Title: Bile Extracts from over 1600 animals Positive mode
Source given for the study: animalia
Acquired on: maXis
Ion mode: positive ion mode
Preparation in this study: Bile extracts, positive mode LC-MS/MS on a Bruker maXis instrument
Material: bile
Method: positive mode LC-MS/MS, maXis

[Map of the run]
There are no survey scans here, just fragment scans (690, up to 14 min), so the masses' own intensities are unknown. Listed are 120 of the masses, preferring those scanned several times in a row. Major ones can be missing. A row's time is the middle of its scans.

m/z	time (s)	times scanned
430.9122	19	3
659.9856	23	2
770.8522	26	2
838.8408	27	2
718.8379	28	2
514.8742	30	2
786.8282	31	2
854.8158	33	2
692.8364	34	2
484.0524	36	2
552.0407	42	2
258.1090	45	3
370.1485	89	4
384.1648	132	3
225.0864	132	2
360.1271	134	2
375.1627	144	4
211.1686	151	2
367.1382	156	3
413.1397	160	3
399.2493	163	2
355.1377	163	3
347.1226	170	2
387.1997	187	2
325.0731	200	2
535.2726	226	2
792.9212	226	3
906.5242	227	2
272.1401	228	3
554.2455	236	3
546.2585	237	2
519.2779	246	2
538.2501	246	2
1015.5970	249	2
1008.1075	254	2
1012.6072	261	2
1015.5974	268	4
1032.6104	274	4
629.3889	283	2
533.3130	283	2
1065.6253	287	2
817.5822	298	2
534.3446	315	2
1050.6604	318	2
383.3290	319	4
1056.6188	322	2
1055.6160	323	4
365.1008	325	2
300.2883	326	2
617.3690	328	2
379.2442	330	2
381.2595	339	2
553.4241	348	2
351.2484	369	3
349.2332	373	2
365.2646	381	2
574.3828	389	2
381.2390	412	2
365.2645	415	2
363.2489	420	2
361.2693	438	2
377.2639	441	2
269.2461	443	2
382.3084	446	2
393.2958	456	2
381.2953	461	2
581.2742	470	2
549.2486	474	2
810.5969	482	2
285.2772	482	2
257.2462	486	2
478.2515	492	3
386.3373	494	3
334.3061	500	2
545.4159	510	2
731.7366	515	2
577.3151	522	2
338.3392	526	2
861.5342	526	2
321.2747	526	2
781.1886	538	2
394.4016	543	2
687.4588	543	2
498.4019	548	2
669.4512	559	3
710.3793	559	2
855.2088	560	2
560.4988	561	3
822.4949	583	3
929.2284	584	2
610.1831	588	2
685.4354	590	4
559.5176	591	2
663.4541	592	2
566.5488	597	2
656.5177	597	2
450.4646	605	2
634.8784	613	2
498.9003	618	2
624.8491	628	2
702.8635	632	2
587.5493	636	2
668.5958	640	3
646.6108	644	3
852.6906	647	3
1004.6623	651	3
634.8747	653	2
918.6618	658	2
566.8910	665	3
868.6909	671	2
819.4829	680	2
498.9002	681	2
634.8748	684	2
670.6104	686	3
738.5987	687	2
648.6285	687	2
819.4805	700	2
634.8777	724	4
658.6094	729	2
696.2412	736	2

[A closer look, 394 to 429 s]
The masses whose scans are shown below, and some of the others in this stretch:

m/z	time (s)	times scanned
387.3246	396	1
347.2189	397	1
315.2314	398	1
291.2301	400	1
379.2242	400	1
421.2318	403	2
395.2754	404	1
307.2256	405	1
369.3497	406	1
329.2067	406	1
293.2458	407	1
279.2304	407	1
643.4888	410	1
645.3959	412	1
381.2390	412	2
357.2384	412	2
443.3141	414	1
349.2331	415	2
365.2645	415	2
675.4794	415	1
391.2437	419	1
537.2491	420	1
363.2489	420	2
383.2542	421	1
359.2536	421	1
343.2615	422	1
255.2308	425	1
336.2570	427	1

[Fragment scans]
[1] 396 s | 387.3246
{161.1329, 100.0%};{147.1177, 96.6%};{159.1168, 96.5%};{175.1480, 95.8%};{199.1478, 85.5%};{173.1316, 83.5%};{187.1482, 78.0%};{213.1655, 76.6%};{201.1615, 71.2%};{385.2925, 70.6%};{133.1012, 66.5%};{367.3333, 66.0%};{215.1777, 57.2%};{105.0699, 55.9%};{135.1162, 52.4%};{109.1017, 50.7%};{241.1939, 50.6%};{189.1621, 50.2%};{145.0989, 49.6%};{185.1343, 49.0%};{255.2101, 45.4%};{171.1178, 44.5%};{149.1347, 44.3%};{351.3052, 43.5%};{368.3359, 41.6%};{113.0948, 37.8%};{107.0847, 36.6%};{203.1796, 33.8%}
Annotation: Ion formula C26H43O2+; adduct and structure open. Confidence 0.96. Class: Steroids and steroid derivatives. A better scan would help confirm this.
Peaks: 105.0699 = C8H9+ | 107.0847 = C8H11+ | 109.1017 = C8H13+ | 113.0948 = C7H13O+ | 133.1012 = C10H13+ | 135.1162 = C10H15+ | 147.1177 = C11H15+ | 159.1168 = C12H15+ | 161.1329 = C12H17+ | 171.1178 = C13H15+ | 173.1316 = C13H17+ | 175.1480 = C13H19+ | 187.1482 = C14H19+ | 189.1621 = C14H21+ | 199.1478 = C15H19+ | 203.1796 = C15H23+ | 215.1777 = C16H23+ | 241.1939 = C18H25+ | 255.2101 = C19H27+ | 351.3052 = C26H39+
Structure candidates, most likely first: CC(O)C(O)CCC(C)C1CCC2C3C(O)CC4CC(O)CCC4(C)C3CCC12C as [M+H-2H2O]+ (in silico) (0.05) | CC(=O)C(C)CC(C)C1CCC2C3C(O)CC4CC(O)CCC4(C)C3CCC12C as [M+H-H2O]+ (0.04) | CC(CCC(O)CCO)C1CCC2C3C(O)CC4CC(O)CCC4(C)C3CCC12C as [M+H-2H2O]+ (in silico) (0.04) | something else (0.87)

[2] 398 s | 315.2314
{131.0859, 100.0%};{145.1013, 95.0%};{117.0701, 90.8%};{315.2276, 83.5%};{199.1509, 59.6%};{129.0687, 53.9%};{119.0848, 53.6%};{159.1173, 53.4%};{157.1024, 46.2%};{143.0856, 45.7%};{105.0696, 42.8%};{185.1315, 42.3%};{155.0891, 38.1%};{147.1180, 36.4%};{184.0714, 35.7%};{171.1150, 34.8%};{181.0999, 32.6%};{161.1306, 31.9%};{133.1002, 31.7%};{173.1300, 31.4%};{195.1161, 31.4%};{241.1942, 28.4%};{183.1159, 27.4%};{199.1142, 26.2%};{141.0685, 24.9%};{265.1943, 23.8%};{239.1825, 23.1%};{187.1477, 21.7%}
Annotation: Fragments with one fitting formula: 159.1173 C12H15+, 145.1013 C11H13+, 143.0856 C11H11+, 131.0859 C10H11+, 117.0701 C9H9+, 105.0696 C8H9+. No formula scored well. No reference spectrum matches.

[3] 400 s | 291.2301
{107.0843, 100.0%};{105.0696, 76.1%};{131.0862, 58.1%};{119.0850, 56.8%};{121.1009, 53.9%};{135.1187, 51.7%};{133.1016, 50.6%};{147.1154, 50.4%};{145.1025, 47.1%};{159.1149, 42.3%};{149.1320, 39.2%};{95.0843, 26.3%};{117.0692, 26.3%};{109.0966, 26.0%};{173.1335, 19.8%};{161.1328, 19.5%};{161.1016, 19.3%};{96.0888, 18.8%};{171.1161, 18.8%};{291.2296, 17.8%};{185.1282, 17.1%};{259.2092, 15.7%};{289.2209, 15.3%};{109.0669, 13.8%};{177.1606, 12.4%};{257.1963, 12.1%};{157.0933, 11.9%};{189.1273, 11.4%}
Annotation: Ion formula C19H31O2+; adduct and structure open. Confidence 0.99.
Peaks: 95.0843 = C7H11+ | 105.0696 = C8H9+ | 107.0843 = C8H11+ | 117.0692 = C9H9+ | 119.0850 = C9H11+ | 121.1009 = C9H13+ | 131.0862 = C10H11+ | 133.1016 = C10H13+ | 147.1154 = C11H15+ | 149.1320 = C11H17+ | 161.1328 = C12H17+ | 173.1335 = C13H17+ | 189.1273 = C13H17O+ | 291.2296 = precursor

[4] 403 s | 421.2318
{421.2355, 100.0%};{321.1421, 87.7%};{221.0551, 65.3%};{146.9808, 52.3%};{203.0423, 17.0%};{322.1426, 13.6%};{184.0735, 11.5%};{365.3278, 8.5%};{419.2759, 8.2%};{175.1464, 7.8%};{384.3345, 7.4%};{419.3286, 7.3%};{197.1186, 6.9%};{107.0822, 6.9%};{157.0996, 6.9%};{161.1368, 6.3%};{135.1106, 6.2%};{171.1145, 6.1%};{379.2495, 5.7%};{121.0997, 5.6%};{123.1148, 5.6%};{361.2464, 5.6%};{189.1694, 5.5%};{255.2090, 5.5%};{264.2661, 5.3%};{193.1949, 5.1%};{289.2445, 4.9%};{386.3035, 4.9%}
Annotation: Formula C18H39O7P, ion [M+Na]+. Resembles Tri(butoxyethyl)phosphate (C(COP(=O)(OCCOCCCC)OCCOCCCC)OCCCC) but not peak for peak; possibly an isomer. Belongs to Organic acids and derivatives / Organic phosphoric acids and derivatives.
Peaks: 146.9808 = C2H5NaO4P+ | 203.0423 = C6H13NaO4P+ | 321.1421 = C12H27NaO6P+ | 421.2355 = precursor

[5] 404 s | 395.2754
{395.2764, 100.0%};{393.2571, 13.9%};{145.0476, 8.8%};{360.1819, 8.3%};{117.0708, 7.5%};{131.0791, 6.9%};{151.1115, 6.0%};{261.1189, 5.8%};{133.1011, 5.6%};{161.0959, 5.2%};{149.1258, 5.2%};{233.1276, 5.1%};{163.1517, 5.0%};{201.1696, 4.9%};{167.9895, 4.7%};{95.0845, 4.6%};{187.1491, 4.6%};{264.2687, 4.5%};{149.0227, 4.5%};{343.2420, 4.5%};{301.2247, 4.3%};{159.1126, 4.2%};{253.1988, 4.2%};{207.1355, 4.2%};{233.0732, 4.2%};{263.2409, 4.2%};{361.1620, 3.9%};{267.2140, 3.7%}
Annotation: Fragments with one fitting formula: 133.1011 C10H13+, 117.0708 C9H9+. No formula scored well. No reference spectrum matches.

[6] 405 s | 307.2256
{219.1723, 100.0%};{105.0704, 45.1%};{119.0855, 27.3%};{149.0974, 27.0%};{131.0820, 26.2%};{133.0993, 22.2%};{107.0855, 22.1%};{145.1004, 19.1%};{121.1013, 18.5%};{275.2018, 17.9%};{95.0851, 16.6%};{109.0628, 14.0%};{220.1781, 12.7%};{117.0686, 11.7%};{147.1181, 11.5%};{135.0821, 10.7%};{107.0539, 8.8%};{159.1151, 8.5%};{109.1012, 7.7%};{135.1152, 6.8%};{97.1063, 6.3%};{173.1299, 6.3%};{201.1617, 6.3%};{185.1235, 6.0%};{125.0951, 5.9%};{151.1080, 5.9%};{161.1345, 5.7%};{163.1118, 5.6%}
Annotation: Ion formula C19H31O3+; adduct and structure open. Confidence 1.00.
Peaks: 95.0851 = C7H11+ | 105.0704 = C8H9+ | 107.0855 = C8H11+ | 109.1012 = C8H13+ | 117.0686 = C9H9+ | 119.0855 = C9H11+ | 121.1013 = C9H13+ | 125.0951 = C8H13O+ | 135.1152 = C10H15+ | 145.1004 = C11H13+ | 163.1118 = C11H15O+ | 201.1617 = C15H21+ | 219.1723 = C15H23O+ | 275.2018 = C18H27O2+

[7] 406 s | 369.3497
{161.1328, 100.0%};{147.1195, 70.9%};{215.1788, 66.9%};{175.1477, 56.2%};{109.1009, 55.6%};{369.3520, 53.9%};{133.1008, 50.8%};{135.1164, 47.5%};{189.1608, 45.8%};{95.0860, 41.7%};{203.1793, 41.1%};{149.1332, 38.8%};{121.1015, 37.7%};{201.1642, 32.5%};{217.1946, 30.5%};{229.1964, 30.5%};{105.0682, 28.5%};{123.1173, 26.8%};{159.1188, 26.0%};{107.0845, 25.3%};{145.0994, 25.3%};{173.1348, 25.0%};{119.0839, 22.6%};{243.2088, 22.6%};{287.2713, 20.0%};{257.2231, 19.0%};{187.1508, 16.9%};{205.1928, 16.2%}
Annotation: Ion formula C27H45+; adduct and structure open. Confidence 0.99. Class: Steroids and steroid derivatives.
Peaks: 95.0860 = C7H11+ | 107.0845 = C8H11+ | 109.1009 = C8H13+ | 119.0839 = C9H11+ | 121.1015 = C9H13+ | 123.1173 = C9H15+ | 133.1008 = C10H13+ | 135.1164 = C10H15+ | 149.1332 = C11H17+ | 161.1328 = C12H17+ | 175.1477 = C13H19+ | 201.1642 = C15H21+ | 203.1793 = C15H23+ | 215.1788 = C16H23+ | 217.1946 = C16H25+ | 229.1964 = C17H25+ | 243.2088 = C18H27+ | 287.2713 = C21H35+ | 369.3520 = precursor
Structure candidates, most likely first: 5-beta-cholestan-3-beta,6-beta-diol, CC(C)CCCC(C)C1CCC2C3CC(O)C4CC(O)CCC4(C)C3CCC12C as [M+H-2H2O]+ (0.09) | 5beta-cholestane-3alpha,7alpha-diol, CC(C)CCCC(C)C1CCC2C3C(O)CC4CC(O)CCC4(C)C3CCC12C as [M+H-2H2O]+ (0.07) | Cholesterol, CC(C)CCCC(C)C1CCC2C3CC=C4CC(O)CCC4(C)C3CCC12C as [M+H-H2O]+ (0.03) | something else (0.81)

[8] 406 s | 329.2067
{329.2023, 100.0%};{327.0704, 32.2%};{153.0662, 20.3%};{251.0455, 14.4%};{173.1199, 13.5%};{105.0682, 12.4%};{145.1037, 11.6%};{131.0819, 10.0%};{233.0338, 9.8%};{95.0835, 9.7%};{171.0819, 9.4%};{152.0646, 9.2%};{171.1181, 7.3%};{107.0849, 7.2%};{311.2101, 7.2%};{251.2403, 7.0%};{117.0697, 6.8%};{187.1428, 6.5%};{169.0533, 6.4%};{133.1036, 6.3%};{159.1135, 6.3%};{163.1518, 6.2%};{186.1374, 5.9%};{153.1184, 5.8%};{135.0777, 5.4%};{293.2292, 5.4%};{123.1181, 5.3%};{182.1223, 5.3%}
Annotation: Precursor loses HCl to 293.2292. Fragments with one fitting formula: 123.1181 C9H15+, 117.0697 C9H9+. No formula scored well. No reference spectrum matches.

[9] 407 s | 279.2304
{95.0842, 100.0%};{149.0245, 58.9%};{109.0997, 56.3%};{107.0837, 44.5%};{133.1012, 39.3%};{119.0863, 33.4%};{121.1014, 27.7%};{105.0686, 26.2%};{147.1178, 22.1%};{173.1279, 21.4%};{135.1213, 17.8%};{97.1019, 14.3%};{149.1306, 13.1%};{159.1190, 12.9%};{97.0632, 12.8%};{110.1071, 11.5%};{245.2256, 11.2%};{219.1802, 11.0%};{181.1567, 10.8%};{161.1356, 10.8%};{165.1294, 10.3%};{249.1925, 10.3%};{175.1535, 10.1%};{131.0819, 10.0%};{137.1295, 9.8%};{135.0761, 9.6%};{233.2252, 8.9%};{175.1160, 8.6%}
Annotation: Ion formula C18H31O2+; adduct and structure open. Confidence 1.00.
Peaks: 95.0842 = C7H11+ | 97.0632 = C6H9O+ | 97.1019 = C7H13+ | 105.0686 = C8H9+ | 109.0997 = C8H13+ | 119.0863 = C9H11+ | 121.1014 = C9H13+ | 133.1012 = C10H13+ | 147.1178 = C11H15+ | 233.2252 = C17H29+

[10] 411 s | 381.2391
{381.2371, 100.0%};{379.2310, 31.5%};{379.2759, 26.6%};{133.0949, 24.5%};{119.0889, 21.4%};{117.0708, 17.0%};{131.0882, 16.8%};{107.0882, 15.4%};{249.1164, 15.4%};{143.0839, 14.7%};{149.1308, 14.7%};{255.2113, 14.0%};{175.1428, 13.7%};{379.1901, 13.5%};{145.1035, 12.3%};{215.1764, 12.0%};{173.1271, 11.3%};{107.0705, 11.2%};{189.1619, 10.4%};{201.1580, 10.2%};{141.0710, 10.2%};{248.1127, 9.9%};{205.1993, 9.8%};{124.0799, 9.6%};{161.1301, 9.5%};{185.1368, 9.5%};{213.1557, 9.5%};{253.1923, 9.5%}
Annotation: Ion formula probably C23H34NaO3+. This ion alone may not settle the call.

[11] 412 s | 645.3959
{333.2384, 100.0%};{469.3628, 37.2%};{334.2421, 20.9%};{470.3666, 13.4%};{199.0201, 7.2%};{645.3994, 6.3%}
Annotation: C35H58NaO9+; most likely C35H58O9 as [M+Na]+. No structure assigned. A better scan would help confirm this. Confidence 0.91.
Peaks: 199.0201 = C6H8NaO6+ | 333.2384 = C19H34NaO3+ | 469.3628 = C29H50NaO3+ | 645.3994 = precursor

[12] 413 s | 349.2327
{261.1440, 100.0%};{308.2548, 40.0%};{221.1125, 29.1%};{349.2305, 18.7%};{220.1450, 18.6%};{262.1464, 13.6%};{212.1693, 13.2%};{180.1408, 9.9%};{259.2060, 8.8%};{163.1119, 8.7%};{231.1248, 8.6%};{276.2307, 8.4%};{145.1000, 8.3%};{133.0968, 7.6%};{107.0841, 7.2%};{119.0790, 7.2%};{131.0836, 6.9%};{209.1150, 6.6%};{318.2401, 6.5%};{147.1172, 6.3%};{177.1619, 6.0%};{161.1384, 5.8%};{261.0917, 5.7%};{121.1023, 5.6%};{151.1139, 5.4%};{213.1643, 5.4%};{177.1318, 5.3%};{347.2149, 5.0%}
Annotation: C19H34NaO4+; most likely C19H34O4 as [M+Na]+. No structure assigned. A better scan would help confirm this. Confidence 0.75.
Peaks: 121.1023 = C9H13+ | 145.1000 = C11H13+ | 147.1172 = C11H15+ | 163.1119 = C11H15O+ | 213.1643 = C16H21+ | 221.1125 = C11H18NaO3+ | 259.2060 = C18H27O+ | 261.1440 = C14H22NaO3+ | 349.2305 = precursor

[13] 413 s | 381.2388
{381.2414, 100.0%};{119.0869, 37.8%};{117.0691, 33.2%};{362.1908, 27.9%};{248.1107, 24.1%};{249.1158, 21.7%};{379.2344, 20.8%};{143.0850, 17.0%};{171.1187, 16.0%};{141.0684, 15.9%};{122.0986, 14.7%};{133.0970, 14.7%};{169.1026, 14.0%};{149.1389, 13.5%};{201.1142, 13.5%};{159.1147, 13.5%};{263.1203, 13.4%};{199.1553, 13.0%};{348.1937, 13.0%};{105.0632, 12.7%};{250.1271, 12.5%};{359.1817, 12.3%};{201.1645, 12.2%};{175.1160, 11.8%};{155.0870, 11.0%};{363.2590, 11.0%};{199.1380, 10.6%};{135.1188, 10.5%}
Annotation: Ion formula probably C23H34NaO3+. This ion alone may not settle the call.

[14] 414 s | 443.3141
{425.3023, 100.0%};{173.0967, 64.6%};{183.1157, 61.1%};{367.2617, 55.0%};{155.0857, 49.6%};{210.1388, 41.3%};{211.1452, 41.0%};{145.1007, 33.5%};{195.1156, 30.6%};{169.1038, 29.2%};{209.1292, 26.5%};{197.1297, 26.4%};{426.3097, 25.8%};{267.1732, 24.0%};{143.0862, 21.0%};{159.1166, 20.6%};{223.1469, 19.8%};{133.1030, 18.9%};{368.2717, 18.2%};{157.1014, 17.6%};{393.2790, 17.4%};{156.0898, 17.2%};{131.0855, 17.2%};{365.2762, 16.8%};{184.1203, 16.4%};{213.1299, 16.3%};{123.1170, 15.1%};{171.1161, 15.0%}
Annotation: Ion formula C28H43O4+; adduct and structure open. Confidence 0.99.
Peaks: 123.1170 = C9H15+ | 131.0855 = C10H11+ | 143.0862 = C11H11+ | 145.1007 = C11H13+ | 155.0857 = C12H11+ | 157.1014 = C12H13+ | 159.1166 = C12H15+ | 171.1161 = C13H15+ | 173.0967 = C12H13O+ | 183.1157 = C14H15+ | 195.1156 = C15H15+ | 223.1469 = C17H19+ | 267.1732 = C19H23O+ | 367.2617 = C25H35O2+ | 393.2790 = C27H37O2+ | 425.3023 = C28H41O3+

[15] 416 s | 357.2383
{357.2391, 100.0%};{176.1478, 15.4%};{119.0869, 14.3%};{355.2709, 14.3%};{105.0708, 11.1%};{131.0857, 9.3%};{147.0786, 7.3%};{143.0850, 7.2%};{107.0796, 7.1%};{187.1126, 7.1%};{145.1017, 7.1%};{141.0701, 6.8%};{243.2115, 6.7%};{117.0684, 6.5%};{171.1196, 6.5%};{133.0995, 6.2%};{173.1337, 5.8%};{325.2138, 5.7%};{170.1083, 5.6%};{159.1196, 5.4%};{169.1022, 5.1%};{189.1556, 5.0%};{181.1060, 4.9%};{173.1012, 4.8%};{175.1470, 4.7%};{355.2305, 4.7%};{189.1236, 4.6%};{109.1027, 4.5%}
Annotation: Ion formula probably C23H33O3+. A better scan would help confirm this.

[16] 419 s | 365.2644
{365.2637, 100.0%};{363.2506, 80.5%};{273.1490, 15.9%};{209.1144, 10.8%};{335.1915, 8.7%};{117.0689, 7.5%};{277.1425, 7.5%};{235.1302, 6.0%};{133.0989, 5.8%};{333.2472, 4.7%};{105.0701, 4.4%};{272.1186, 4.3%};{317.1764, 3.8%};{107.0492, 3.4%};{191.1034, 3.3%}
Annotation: Fragments with one fitting formula: 105.0701 C8H9+. Ranked ion formulas (unconfirmed): C17H37N2O6+ 0.14. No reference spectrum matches.

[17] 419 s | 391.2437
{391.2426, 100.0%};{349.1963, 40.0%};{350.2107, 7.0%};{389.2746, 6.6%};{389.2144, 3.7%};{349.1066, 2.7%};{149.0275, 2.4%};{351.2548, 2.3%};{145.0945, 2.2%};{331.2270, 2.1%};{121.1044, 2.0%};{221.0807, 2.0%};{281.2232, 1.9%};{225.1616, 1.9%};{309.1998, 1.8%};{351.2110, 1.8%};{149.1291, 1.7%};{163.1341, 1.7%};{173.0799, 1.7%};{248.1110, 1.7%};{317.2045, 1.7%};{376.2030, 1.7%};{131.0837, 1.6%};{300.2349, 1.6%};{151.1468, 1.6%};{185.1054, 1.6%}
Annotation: Ion formula probably C21H36NaO5+. Confidence 0.54. Class: Fatty Acyls.
Peaks: 163.1341 = C8H19O3+ | 173.0799 = C8H13O4+ | 331.2270 = C21H31O3+ | 349.1963 = C18H30NaO5+ | 351.2110 = C18H32NaO5+ | 351.2548 = C21H35O4+ | 391.2426 = precursor

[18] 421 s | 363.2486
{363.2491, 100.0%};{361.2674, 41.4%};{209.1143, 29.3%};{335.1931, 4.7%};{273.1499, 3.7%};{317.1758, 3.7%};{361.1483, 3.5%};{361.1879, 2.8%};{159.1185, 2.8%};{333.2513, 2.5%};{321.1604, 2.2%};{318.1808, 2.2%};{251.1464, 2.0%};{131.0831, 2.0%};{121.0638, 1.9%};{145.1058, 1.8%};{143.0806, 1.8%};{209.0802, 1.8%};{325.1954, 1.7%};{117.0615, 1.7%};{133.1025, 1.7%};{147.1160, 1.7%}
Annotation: Ion formula probably C20H36NaO4+. A better scan would help confirm this.

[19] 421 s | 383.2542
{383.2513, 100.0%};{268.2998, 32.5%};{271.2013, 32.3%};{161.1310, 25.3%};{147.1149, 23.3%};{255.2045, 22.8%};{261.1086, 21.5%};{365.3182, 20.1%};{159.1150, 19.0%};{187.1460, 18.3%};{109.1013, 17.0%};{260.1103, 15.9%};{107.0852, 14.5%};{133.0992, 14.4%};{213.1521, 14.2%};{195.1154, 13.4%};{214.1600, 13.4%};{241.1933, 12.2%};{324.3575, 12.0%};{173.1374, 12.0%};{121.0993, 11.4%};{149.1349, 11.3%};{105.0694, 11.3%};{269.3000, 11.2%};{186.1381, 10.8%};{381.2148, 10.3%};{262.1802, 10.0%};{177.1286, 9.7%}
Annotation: Fragments with one fitting formula: 109.1013 C8H13+, 107.0852 C8H11+. No formula scored well. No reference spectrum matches.

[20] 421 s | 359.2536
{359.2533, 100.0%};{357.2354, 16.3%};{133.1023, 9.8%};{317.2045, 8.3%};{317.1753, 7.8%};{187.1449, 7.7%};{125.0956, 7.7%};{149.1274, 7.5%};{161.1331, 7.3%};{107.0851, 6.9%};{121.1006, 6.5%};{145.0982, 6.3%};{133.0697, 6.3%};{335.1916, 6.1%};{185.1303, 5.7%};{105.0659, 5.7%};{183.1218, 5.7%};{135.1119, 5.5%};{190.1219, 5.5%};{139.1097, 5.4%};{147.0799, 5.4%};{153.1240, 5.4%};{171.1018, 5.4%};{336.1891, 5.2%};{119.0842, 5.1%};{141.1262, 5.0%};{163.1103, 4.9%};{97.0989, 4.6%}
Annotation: Fragments with one fitting formula: 161.1331 C12H17+, 149.1274 C6H17N2O2+, 135.1119 C5H15N2O2+. Ranked ion formulas (unconfirmed): C18H35N2O5+ 0.17. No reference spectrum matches.

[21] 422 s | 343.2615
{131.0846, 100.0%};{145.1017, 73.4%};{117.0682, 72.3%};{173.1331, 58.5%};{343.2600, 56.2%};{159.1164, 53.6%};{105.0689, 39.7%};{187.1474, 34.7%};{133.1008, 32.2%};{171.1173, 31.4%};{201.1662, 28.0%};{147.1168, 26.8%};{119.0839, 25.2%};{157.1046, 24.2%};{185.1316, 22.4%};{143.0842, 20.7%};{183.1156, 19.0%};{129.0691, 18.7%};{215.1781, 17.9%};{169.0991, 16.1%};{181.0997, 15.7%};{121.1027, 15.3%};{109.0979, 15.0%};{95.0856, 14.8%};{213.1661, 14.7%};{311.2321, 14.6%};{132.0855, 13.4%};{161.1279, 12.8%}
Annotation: A weak lead: FA 22:6 methyl ester, C23H34O2, [M+H]+. Confidence 0.67.
Peaks: 95.0856 = C7H11+ | 105.0689 = C8H9+ | 129.0691 = C10H9+ | 131.0846 = C10H11+ | 133.1008 = C10H13+ | 143.0842 = C11H11+ | 145.1017 = C11H13+ | 147.1168 = C11H15+ | 159.1164 = C12H15+ | 171.1173 = C13H15+ | 173.1331 = C13H17+ | 181.0997 = C14H13+ | 183.1156 = C14H15+ | 185.1316 = C14H17+ | 187.1474 = C14H19+ | 215.1781 = C16H23+ | 343.2600 = precursor

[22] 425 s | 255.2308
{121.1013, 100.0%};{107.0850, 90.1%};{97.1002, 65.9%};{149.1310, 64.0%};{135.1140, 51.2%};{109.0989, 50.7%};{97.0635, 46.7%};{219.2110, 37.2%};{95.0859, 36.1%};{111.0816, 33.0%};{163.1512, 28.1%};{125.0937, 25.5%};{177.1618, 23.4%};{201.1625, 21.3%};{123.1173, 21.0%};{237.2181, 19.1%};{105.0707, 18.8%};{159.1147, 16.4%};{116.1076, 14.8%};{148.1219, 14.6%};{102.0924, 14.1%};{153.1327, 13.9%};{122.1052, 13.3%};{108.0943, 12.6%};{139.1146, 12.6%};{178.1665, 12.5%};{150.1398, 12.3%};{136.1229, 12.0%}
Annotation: Ion formula C16H31O2+; adduct and structure open. Confidence 1.00.
Peaks: 95.0859 = C7H11+ | 97.0635 = C6H9O+ | 97.1002 = C7H13+ | 105.0707 = C8H9+ | 107.0850 = C8H11+ | 111.0816 = C7H11O+ | 121.1013 = C9H13+ | 123.1173 = C9H15+ | 219.2110 = C16H27+

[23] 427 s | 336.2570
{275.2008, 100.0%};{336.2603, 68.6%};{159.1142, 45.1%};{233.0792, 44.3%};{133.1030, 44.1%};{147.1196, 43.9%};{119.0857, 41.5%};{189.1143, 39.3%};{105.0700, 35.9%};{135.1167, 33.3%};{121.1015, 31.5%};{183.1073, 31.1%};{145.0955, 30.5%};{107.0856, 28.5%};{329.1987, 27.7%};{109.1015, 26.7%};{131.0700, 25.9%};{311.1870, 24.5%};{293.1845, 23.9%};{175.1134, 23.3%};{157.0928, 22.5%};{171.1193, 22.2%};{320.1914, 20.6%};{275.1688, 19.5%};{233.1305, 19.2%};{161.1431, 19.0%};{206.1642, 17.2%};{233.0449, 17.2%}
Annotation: Fragments with one fitting formula: 145.0955 C6H13N2O2+, 135.1167 C10H15+, 121.1015 C9H13+, 119.0857 C9H11+, 109.1015 C8H13+, 107.0856 C8H11+, 105.0700 C8H9+. No formula scored well. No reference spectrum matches.

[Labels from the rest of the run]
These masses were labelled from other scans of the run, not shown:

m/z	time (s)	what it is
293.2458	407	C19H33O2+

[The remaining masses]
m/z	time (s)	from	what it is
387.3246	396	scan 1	probably C26H43O2+
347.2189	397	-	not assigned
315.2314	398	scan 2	not assigned
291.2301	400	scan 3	C19H31O2+
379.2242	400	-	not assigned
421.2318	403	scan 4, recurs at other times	tentatively Tri(butoxyethyl)phosphate or an isomer, C18H39O7P [M+Na]+, usually a lab contaminant (perhaps background, or a peak's tail)
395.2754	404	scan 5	not assigned
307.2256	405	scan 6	C19H31O3+
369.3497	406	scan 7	C27H45+
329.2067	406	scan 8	not assigned
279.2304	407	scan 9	C18H31O2+
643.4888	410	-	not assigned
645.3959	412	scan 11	probably C35H58O9 [M+Na]+
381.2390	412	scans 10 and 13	tentatively C23H34NaO3+
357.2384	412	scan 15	tentatively C23H33O3+
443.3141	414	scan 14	C28H43O4+
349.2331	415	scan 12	probably C19H34O4 [M+Na]+
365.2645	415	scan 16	not assigned
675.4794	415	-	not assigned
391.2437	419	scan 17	tentatively C21H36NaO5+
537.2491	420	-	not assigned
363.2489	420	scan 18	tentatively C20H36NaO4+
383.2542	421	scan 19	not assigned
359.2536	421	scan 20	not assigned
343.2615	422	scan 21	tentatively FA 22:6 methyl ester, C23H34O2 [M+H]+
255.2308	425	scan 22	C16H31O2+
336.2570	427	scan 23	not assigned